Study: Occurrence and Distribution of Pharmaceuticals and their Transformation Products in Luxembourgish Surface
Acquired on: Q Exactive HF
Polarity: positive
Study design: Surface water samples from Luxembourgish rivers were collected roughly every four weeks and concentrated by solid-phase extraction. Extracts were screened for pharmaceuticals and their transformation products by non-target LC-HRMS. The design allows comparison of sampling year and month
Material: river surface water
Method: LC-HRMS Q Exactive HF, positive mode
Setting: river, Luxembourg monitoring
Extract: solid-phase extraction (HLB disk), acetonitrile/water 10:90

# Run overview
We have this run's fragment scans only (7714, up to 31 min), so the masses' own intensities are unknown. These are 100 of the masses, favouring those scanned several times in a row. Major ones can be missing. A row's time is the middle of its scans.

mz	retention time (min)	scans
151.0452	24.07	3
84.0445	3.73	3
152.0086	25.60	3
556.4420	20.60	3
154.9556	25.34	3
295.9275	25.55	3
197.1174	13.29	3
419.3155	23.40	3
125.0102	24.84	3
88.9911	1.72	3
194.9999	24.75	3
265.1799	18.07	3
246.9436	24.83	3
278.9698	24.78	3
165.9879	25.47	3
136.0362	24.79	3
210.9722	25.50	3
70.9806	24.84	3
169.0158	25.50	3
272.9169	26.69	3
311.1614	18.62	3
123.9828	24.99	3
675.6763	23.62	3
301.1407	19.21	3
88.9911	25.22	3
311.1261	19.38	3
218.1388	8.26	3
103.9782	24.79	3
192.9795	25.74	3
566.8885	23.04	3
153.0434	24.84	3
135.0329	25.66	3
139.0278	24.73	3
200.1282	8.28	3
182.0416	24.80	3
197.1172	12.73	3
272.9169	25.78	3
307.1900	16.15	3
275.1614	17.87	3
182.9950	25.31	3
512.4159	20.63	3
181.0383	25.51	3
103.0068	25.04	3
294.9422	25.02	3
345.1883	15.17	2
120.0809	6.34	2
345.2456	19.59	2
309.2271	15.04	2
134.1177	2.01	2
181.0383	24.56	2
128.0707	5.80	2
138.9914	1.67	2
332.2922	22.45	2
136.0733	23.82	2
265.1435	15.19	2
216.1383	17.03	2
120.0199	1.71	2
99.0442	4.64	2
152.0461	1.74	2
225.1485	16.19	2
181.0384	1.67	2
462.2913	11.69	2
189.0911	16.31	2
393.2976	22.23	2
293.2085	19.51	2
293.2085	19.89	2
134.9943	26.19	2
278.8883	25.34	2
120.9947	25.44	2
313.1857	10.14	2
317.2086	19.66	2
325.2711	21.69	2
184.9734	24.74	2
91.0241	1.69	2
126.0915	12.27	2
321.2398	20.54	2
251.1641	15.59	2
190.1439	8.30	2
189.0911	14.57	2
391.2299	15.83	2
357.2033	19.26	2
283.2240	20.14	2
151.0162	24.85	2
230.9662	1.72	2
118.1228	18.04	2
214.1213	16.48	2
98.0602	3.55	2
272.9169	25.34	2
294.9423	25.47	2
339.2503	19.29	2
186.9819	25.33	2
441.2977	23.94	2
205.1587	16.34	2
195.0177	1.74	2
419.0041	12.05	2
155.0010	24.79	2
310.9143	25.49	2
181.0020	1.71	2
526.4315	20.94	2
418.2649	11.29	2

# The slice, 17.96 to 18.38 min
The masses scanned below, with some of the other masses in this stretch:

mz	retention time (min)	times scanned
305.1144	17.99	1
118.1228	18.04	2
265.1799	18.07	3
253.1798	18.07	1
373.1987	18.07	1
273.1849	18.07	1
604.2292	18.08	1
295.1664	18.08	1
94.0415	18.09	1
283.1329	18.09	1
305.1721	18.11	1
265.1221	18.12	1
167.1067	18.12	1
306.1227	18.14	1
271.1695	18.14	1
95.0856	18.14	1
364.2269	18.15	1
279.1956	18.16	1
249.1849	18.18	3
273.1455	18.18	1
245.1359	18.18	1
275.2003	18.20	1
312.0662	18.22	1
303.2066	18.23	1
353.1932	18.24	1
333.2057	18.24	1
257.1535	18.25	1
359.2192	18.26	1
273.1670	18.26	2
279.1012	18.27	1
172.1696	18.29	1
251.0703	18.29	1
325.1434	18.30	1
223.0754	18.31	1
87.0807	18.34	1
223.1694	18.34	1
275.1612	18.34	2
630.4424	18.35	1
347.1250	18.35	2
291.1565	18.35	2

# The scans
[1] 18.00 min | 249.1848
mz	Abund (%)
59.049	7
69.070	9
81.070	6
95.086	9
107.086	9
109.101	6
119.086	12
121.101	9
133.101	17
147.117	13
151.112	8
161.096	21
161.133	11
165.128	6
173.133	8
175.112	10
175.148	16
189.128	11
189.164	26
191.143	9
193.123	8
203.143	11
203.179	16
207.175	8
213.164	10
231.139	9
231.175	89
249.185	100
C16H25O2+; most likely C16H24O2 as [M+H]+. No structure assigned.
Assigned peaks: 59.049 C3H7O+ (loss of C13H18O) | 69.070 C5H9+ (loss of C11H16O2) | 81.070 C6H9+ (loss of C10H16O2) | 95.086 C7H11+ (loss of C9H14O2) | 107.086 C8H11+ (loss of C8H14O2) | 109.101 C8H13+ (loss of C8H12O2) | 119.086 C9H11+ (loss of C7H14O2) | 121.101 C9H13+ (loss of C7H12O2) | 133.101 C10H13+ (loss of C6H12O2) | 147.117 C11H15+ (loss of C5H10O2) | 151.112 C10H15O+ (loss of C6H10O) | 161.096 C11H13O+ (loss of C5H12O) | 161.133 C12H17+ (loss of C4H8O2) | 165.128 C11H17O+ (loss of C5H8O) | 173.133 C13H17+ (loss of C3H8O2) | 175.112 C12H15O+ (loss of C4H10O) | 175.148 C13H19+ (loss of C3H6O2) | 189.128 C13H17O+ (loss of C3H8O) | 189.164 C14H21+ (loss of C2H4O2) | 191.143 C13H19O+ (loss of C3H6O) | 193.123 C12H17O2+ (loss of C4H8) | 203.143 C14H19O+ (loss of C2H6O) | 203.179 C15H23+ (loss of CH2O2) | 207.175 C14H23O+ (loss of C2H2O) | 213.164 C16H21+ (loss of 2 H2O) | 231.175 C16H23O+ (loss of H2O) | 249.185 C16H25O2+ (precursor)

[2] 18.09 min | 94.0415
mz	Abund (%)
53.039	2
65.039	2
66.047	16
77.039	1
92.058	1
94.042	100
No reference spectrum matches. No confident formula. Losses from the precursor: CO to 66.047. By mass alone: 77.039 C6H5+, 65.039 C5H5+, 53.039 C4H5+.

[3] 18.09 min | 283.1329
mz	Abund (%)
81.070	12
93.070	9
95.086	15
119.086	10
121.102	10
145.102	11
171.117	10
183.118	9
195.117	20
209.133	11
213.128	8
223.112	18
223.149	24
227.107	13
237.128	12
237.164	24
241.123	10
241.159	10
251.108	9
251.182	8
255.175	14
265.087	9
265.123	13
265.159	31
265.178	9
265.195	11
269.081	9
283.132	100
Best ion formula, uncertain: C18H19O3+. This scan alone may not settle the call.
Assigned peaks: 81.070 C6H9+ | 93.070 C7H9+ (loss of C11H10O3) | 95.086 C7H11+ (loss of C11H8O3) | 119.086 C9H11+ (loss of C9H8O3) | 121.102 C9H13+ (loss of C9H6O3) | 145.102 C11H13+ (loss of C7H6O3) | 171.117 C13H15+ (loss of C5H4O3) | 183.118 C14H15+ (loss of C4H4O3) | 195.117 C15H15+ (loss of C3H4O3) | 209.133 C16H17+ (loss of C2H2O3) | 213.128 C15H17O+ (loss of C3H2O2) | 223.112 C16H15O+ (loss of C2H4O2) | 227.107 C15H15O2+ (loss of C3H4O) | 237.128 C17H17O+ (loss of CH2O2) | 241.123 C16H17O2+ (loss of C2H2O) | 251.108 C17H15O2+ (loss of CH4O) | 265.123 C18H17O2+ (loss of H2O) | 283.132 C18H19O3+ (precursor)

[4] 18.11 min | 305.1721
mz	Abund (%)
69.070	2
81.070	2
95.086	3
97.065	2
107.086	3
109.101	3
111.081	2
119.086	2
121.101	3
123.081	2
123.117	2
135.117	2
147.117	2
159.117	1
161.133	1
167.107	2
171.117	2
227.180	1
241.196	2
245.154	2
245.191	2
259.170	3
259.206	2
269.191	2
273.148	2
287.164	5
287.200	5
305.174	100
Best ion formula, uncertain: C16H26NaO4+.
Assigned peaks: 69.070 C5H9+ | 81.070 C6H9+ | 95.086 C7H11+ | 97.065 C6H9O+ | 107.086 C8H11+ (loss of C8H15NaO4) | 109.101 C8H13+ (loss of C8H13NaO4) | 111.081 C7H11O+ (loss of C9H15NaO3) | 119.086 C9H11+ (loss of C7H15NaO4) | 121.101 C9H13+ (loss of C7H13NaO4) | 123.081 C8H11O+ (loss of C8H15NaO3) | 123.117 C9H15+ (loss of C7H11NaO4) | 135.117 C10H15+ (loss of C6H11NaO4) | 147.117 C11H15+ (loss of C5H11NaO4) | 159.117 C12H15+ | 161.133 C12H17+ (loss of C4H9NaO4) | 167.107 C10H15O2+ (loss of C6H11NaO2) | 171.117 C13H15+ | 245.154 C16H21O2+ | 305.174 C16H26NaO4+ (precursor)

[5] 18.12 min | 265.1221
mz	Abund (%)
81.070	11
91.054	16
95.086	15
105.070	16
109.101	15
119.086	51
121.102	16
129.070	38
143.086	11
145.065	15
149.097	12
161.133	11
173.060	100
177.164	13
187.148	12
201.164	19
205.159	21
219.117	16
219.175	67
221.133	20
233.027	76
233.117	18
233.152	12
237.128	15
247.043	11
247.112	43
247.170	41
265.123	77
The ion is C18H17O2+.
Assigned peaks: 81.070 C6H9+ (loss of C12H8O2) | 91.054 C7H7+ (loss of C11H10O2) | 95.086 C7H11+ (loss of C11H6O2) | 105.070 C8H9+ (loss of C10H8O2) | 119.086 C9H11+ (loss of C9H6O2) | 129.070 C10H9+ (loss of C8H8O2) | 143.086 C11H11+ (loss of C7H6O2) | 145.065 C10H9O+ (loss of C8H8O) | 149.097 C10H13O+ (loss of C8H4O) | 173.060 C11H9O2+ (loss of C7H8) | 219.117 C17H15+ (loss of CH2O2) | 221.133 C17H17+ (loss of CO2) | 237.128 C17H17O+ (loss of CO) | 247.112 C18H15O+ (loss of H2O) | 265.123 C18H17O2+ (precursor)

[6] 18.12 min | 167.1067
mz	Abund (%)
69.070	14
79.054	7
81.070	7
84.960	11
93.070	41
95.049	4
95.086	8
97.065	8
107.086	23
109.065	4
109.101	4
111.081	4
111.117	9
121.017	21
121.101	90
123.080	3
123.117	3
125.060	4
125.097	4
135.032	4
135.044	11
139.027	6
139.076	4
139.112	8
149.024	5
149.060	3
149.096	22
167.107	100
The ion is C10H15O2+.
Assigned peaks: 69.070 C5H9+ (loss of C5H6O2) | 79.054 C6H7+ (loss of C4H8O2) | 81.070 C6H9+ (loss of C4H6O2) | 93.070 C7H9+ (loss of C3H6O2) | 95.049 C6H7O+ (loss of C4H8O) | 95.086 C7H11+ (loss of C3H4O2) | 97.065 C6H9O+ (loss of C4H6O) | 107.086 C8H11+ (loss of C2H4O2) | 109.065 C7H9O+ (loss of C3H6O) | 109.101 C8H13+ (loss of C2H2O2) | 111.081 C7H11O+ (loss of C3H4O) | 111.117 C8H15+ (loss of C2O2) | 121.101 C9H13+ (loss of CH2O2) | 125.097 C8H13O+ (loss of C2H2O) | 139.076 C8H11O2+ (loss of C2H4) | 139.112 C9H15O+ (loss of CO) | 149.096 C10H13O+ (loss of H2O) | 167.107 C10H15O2+ (precursor)

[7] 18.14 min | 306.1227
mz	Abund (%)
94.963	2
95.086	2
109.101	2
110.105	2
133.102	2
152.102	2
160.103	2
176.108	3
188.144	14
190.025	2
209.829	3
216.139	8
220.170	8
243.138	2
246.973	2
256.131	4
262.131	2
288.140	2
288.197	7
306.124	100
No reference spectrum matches. No confident formula. By mass alone: 133.102 C10H13+, 109.101 C8H13+, 95.086 C7H11+.

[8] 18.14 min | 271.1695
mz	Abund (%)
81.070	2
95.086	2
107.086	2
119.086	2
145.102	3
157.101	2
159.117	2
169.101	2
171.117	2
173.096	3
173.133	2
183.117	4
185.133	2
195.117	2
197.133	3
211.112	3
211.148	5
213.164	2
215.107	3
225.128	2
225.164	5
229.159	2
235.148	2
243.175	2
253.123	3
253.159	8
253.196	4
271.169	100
The ion is C18H23O2+.
Assigned peaks: 81.070 C6H9+ (loss of C12H14O2) | 95.086 C7H11+ (loss of C11H12O2) | 107.086 C8H11+ (loss of C10H12O2) | 119.086 C9H11+ (loss of C9H12O2) | 145.102 C11H13+ (loss of C7H10O2) | 157.101 C12H13+ (loss of C6H10O2) | 159.117 C12H15+ (loss of C6H8O2) | 169.101 C13H13+ (loss of C5H10O2) | 171.117 C13H15+ (loss of C5H8O2) | 173.096 C12H13O+ (loss of C6H10O) | 173.133 C13H17+ (loss of C5H6O2) | 183.117 C14H15+ (loss of C4H8O2) | 185.133 C14H17+ (loss of C4H6O2) | 195.117 C15H15+ (loss of C3H8O2) | 197.133 C15H17+ (loss of C3H6O2) | 211.112 C15H15O+ (loss of C3H8O) | 211.148 C16H19+ (loss of C2H4O2) | 213.164 C16H21+ (loss of C2H2O2) | 215.107 C14H15O2+ (loss of C4H8) | 225.128 C16H17O+ (loss of C2H6O) | 225.164 C17H21+ (loss of CH2O2) | 229.159 C16H21O+ (loss of C2H2O) | 235.148 C18H19+ (loss of 2 H2O) | 243.175 C17H23O+ (loss of CO) | 253.159 C18H21O+ (loss of H2O) | 271.169 C18H23O2+ (precursor)

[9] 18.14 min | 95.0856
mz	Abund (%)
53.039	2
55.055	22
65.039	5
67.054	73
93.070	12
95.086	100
The ion is C7H11+.
Assigned peaks: 55.055 C4H7+ (loss of C3H4) | 65.039 C5H5+ (loss of C2H6) | 67.054 C5H7+ (loss of C2H4) | 95.086 C7H11+ (precursor)

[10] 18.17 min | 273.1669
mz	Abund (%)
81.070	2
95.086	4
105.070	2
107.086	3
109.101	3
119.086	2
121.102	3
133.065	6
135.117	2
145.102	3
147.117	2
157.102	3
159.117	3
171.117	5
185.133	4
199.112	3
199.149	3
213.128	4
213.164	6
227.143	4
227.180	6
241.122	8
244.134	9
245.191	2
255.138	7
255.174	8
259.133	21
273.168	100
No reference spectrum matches. No confident formula. By mass alone: 171.117 C13H15+, 159.117 C12H15+, 157.102 C12H13+, 147.117 C11H15+, 145.102 C11H13+, 135.117 C10H15+, 121.102 C9H13+, 119.086 C9H11+, 109.101 C8H13+, 107.086 C8H11+, 105.070 C8H9+, 95.086 C7H11+, 81.070 C6H9+.

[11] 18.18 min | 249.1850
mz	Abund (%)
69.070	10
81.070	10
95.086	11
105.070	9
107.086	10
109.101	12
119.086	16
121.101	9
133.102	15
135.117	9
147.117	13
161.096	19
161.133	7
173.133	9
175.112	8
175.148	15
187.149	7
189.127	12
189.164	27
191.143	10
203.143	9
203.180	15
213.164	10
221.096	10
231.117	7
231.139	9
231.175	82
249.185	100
C16H25O2+; most likely C16H24O2 as [M+H]+. No structure assigned.
Assigned peaks: 69.070 C5H9+ (loss of C11H16O2) | 81.070 C6H9+ (loss of C10H16O2) | 95.086 C7H11+ (loss of C9H14O2) | 105.070 C8H9+ (loss of C8H16O2) | 107.086 C8H11+ (loss of C8H14O2) | 109.101 C8H13+ (loss of C8H12O2) | 119.086 C9H11+ (loss of C7H14O2) | 121.101 C9H13+ (loss of C7H12O2) | 133.102 C10H13+ (loss of C6H12O2) | 135.117 C10H15+ (loss of C6H10O2) | 147.117 C11H15+ (loss of C5H10O2) | 161.096 C11H13O+ (loss of C5H12O) | 161.133 C12H17+ (loss of C4H8O2) | 173.133 C13H17+ (loss of C3H8O2) | 175.112 C12H15O+ (loss of C4H10O) | 175.148 C13H19+ (loss of C3H6O2) | 187.149 C14H19+ (loss of C2H6O2) | 189.127 C13H17O+ (loss of C3H8O) | 189.164 C14H21+ (loss of C2H4O2) | 191.143 C13H19O+ (loss of C3H6O) | 203.143 C14H19O+ (loss of C2H6O) | 203.180 C15H23+ (loss of CH2O2) | 213.164 C16H21+ (loss of 2 H2O) | 231.175 C16H23O+ (loss of H2O) | 249.185 C16H25O2+ (precursor)
Candidates for C16H24O2 [M+H]+, with the chance of each: 8% CC1=C2CC3CC(CO)C(C)C2(CC1=O)C3(C)C | 3% CCC12CCC3=C(C)C(=O)CCC3C1CCC2O | 3% C=C1CC2(C)CC3C(C(C)(C)O)CC(C)(C2=O)C13 | 86% not listed

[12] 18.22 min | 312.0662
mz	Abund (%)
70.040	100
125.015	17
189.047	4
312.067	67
[M+H]+ of Prothioconazole-desthio (C14H15Cl2N3O); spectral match. OC(Cc1ccccc1Cl)(Cn1cncn1)C1(Cl)CC1.
Assigned peaks: 125.015 C7H6Cl+ chlorobenzyl | 189.047 C12H10Cl+ (loss of C2H6ClN3O) | 312.067 C14H16Cl2N3O+ (precursor)

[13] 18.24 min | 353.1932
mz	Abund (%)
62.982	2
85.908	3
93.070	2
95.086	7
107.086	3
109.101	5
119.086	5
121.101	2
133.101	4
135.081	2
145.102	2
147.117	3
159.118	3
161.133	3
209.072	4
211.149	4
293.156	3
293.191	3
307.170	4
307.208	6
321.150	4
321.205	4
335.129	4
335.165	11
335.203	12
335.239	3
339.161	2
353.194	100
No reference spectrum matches. No confident formula. By mass alone: 161.133 C12H17+, 159.118 C12H15+, 147.117 C11H15+, 145.102 C11H13+, 135.081 C9H11O+, 133.101 C10H13+, 121.101 C9H13+, 119.086 C9H11+, 109.101 C8H13+, 107.086 C8H11+, 95.086 C7H11+, 93.070 C7H9+.

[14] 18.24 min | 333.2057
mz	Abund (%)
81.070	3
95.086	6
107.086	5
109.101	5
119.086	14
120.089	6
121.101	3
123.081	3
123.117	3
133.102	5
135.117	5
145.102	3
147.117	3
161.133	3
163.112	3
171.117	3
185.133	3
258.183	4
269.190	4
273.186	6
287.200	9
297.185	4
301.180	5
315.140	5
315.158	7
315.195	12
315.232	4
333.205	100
The ion is C20H29O4+.
Assigned peaks: 81.070 C6H9+ | 95.086 C7H11+ | 107.086 C8H11+ | 109.101 C8H13+ | 119.086 C9H11+ | 121.101 C9H13+ | 123.081 C8H11O+ | 123.117 C9H15+ | 133.102 C10H13+ | 135.117 C10H15+ (loss of C10H14O4) | 145.102 C11H13+ (loss of C9H16O4) | 147.117 C11H15+ (loss of C9H14O4) | 161.133 C12H17+ (loss of C8H12O4) | 163.112 C11H15O+ (loss of C9H14O3) | 171.117 C13H15+ (loss of C7H14O4) | 185.133 C14H17+ (loss of C6H12O4) | 269.190 C19H25O+ (loss of CH2O2 + H2O) | 273.186 C18H25O2+ (loss of C2H4O2) | 287.200 C19H27O2+ (loss of CH2O2) | 297.185 C20H25O2+ (loss of 2 H2O) | 301.180 C19H25O3+ (loss of CH4O) | 333.205 C20H29O4+ (precursor)
Candidates for C20H28O4 [M+H]+, with the chance of each: 8% Gibberellin A12, C=C1CC23CC1CCC2C1(C)CCCC(C)(C(=O)O)C1C3C(=O)O | 3% pinusolidic acid, C=C1CCC2C(C)(C(=O)O)CCCC2(C)C1CCC1=CCOC1=O | 89% not listed

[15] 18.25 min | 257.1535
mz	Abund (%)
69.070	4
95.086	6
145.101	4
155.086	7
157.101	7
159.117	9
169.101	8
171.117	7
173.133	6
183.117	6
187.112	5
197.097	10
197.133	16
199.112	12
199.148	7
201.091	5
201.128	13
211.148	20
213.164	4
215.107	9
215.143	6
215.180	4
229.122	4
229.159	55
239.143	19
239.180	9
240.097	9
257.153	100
The ion is C17H21O2+.
Assigned peaks: 69.070 C5H9+ (loss of C12H12O2) | 95.086 C7H11+ (loss of C10H10O2) | 145.101 C11H13+ (loss of C6H8O2) | 155.086 C12H11+ (loss of C5H10O2) | 157.101 C12H13+ (loss of C5H8O2) | 159.117 C12H15+ (loss of C5H6O2) | 169.101 C13H13+ (loss of C4H8O2) | 171.117 C13H15+ (loss of C4H6O2) | 173.133 C13H17+ (loss of C4H4O2) | 183.117 C14H15+ (loss of C3H6O2) | 187.112 C13H15O+ (loss of C4H6O) | 197.097 C14H13O+ (loss of C3H8O) | 197.133 C15H17+ (loss of C2H4O2) | 199.112 C14H15O+ (loss of C3H6O) | 199.148 C15H19+ (loss of C2H2O2) | 201.091 C13H13O2+ (loss of C4H8) | 201.128 C14H17O+ (loss of C3H4O) | 211.148 C16H19+ (loss of CH2O2) | 213.164 C16H21+ (loss of CO2) | 215.107 C14H15O2+ (loss of C3H6) | 215.143 C15H19O+ (loss of C2H2O) | 229.122 C15H17O2+ (loss of C2H4) | 229.159 C16H21O+ (loss of CO) | 239.143 C17H19O+ (loss of H2O) | 257.153 C17H21O2+ (precursor)

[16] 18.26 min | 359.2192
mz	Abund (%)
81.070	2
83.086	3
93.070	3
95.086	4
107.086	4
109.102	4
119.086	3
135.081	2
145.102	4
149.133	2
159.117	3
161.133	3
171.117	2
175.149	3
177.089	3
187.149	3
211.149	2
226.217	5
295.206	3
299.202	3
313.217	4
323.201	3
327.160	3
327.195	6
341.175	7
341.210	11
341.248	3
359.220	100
The ion is C20H32NaO4+.
Assigned peaks: 81.070 C6H9+ | 83.086 C6H11+ | 93.070 C7H9+ | 95.086 C7H11+ | 107.086 C8H11+ | 109.102 C8H13+ | 119.086 C9H11+ | 135.081 C9H11O+ | 145.102 C11H13+ | 149.133 C11H17+ | 159.117 C12H15+ | 161.133 C12H17+ (loss of C8H15NaO4) | 171.117 C13H15+ | 175.149 C13H19+ (loss of C7H13NaO4) | 177.089 C9H14NaO2+ (loss of C11H18O2) | 187.149 C14H19+ (loss of C6H13NaO4) | 299.202 C20H27O2+ | 327.195 C19H28NaO3+ (loss of CH4O) | 341.210 C20H30NaO3+ (loss of H2O) | 359.220 C20H32NaO4+ (precursor)
Candidates for C20H32O4 [M+Na]+, with the chance of each: 26% Prostaglandin A1, CCCCCC(O)C=CC1C=CC(=O)C1CCCCCCC(=O)O | 9% PGB1, CCCCCC(O)C=CC1=C(CCCCCCC(=O)O)C(=O)CC1 | 4% CC1=CCC2C(C)(CO)CCCC2(C)C12CCC(C)(CC(=O)O)O2 | 61% not listed

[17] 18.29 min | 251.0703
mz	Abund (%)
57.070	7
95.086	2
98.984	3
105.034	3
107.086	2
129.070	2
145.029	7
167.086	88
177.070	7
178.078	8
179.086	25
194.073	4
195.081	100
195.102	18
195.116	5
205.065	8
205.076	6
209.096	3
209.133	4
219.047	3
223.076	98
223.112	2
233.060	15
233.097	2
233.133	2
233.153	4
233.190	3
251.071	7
The ion is C16H11O3+.
Assigned peaks: 145.029 C9H5O2+ (loss of C7H6O) | 167.086 C13H11+ (loss of C3O3) | 177.070 C14H9+ (loss of C2H2O3) | 179.086 C14H11+ (loss of C2O3) | 195.081 C14H11O+ (loss of C2O2) | 205.065 C15H9O+ (loss of CH2O2) | 223.076 C15H11O2+ (loss of CO) | 233.060 C16H9O2+ (loss of H2O) | 251.071 C16H11O3+ (precursor)

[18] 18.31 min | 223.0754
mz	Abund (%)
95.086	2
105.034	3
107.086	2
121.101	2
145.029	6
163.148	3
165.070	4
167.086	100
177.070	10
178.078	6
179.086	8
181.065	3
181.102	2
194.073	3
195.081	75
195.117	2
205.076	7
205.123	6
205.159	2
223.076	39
The ion is C15H11O2+.
Assigned peaks: 145.029 C9H5O2+ (loss of C6H6) | 167.086 C13H11+ (loss of C2O2) | 177.070 C14H9+ (loss of CH2O2) | 179.086 C14H11+ (loss of CO2) | 195.081 C14H11O+ (loss of CO) | 223.076 C15H11O2+ (precursor)

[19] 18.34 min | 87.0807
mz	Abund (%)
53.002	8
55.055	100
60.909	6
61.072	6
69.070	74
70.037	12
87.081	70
C5H11O+; most likely C5H10O as [M+H]+. No structure assigned. Likely class: Organooxygen compounds.
Assigned peaks: 55.055 C4H7+ (loss of CH4O) | 69.070 C5H9+ (loss of H2O) | 87.081 C5H11O+ (precursor)
Candidates for C5H10O [M+H]+, with the chance of each: 6% Pentanal, CCCCC=O | 5% 2-Pentanone, CCCC(C)=O | 5% Isovaleraldehyde, CC(C)CC=O | 84% not listed

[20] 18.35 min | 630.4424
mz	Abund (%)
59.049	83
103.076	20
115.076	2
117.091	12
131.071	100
C30H64NO12+; most likely C30H60O12 as [M+NH4]+. No structure assigned.
Assigned peaks: 59.049 C3H7O+ | 103.076 C5H11O2+ | 117.091 C6H13O2+ | 131.071 C6H11O3+
Candidates for C30H60O12 [M+NH4]+, with the chance of each: 11% CC(O)COC(C)COC(C)COC(C)COC(C)COC(C)COC(C)COC(C)COC(C)COC(C)C(=O)O (in silico) | 4% CC(O)COC(C)COC(C)COC(C)COC(C)COC(C)COC(C)COC(C)COC(C)COCCC(=O)O | 85% not listed

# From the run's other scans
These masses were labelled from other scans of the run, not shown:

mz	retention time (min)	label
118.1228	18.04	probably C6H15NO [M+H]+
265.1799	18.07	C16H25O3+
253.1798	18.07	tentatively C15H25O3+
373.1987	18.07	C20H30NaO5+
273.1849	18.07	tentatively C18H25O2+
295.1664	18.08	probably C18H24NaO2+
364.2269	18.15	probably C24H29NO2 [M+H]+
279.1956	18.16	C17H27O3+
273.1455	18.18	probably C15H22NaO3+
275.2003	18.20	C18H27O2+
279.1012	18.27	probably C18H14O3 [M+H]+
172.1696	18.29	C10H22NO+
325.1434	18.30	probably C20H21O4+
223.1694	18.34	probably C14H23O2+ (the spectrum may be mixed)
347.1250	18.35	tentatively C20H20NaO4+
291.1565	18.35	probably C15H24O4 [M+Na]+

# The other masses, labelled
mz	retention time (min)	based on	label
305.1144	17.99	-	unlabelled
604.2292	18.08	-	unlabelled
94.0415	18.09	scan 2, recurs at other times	unlabelled (perhaps background, or a peak's tail)
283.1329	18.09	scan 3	tentatively C18H19O3+
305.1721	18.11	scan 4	tentatively C16H26NaO4+
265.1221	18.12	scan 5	C18H17O2+
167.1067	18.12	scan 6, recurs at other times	C10H15O2+ (perhaps background, or a peak's tail)
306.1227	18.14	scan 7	unlabelled
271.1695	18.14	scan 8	C18H23O2+
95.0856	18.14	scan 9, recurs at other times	C7H11+ (perhaps background, or a peak's tail)
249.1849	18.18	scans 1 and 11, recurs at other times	probably C16H24O2 [M+H]+ (perhaps background, or a peak's tail)
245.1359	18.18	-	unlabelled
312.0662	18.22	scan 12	putatively Prothioconazole-desthio, C14H15Cl2N3O [M+H]+
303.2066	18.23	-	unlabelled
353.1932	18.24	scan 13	unlabelled
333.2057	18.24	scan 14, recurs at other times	C20H29O4+ (perhaps background, or a peak's tail)
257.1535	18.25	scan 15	C17H21O2+
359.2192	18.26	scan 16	C20H32NaO4+
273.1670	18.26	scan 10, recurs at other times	unlabelled (perhaps background, or a peak's tail)
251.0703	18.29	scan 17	C16H11O3+
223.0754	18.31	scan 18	C15H11O2+
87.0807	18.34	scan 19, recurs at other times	probably C5H10O [M+H]+ (perhaps background, or a peak's tail)
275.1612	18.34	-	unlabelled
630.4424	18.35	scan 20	probably C30H60O12 [M+NH4]+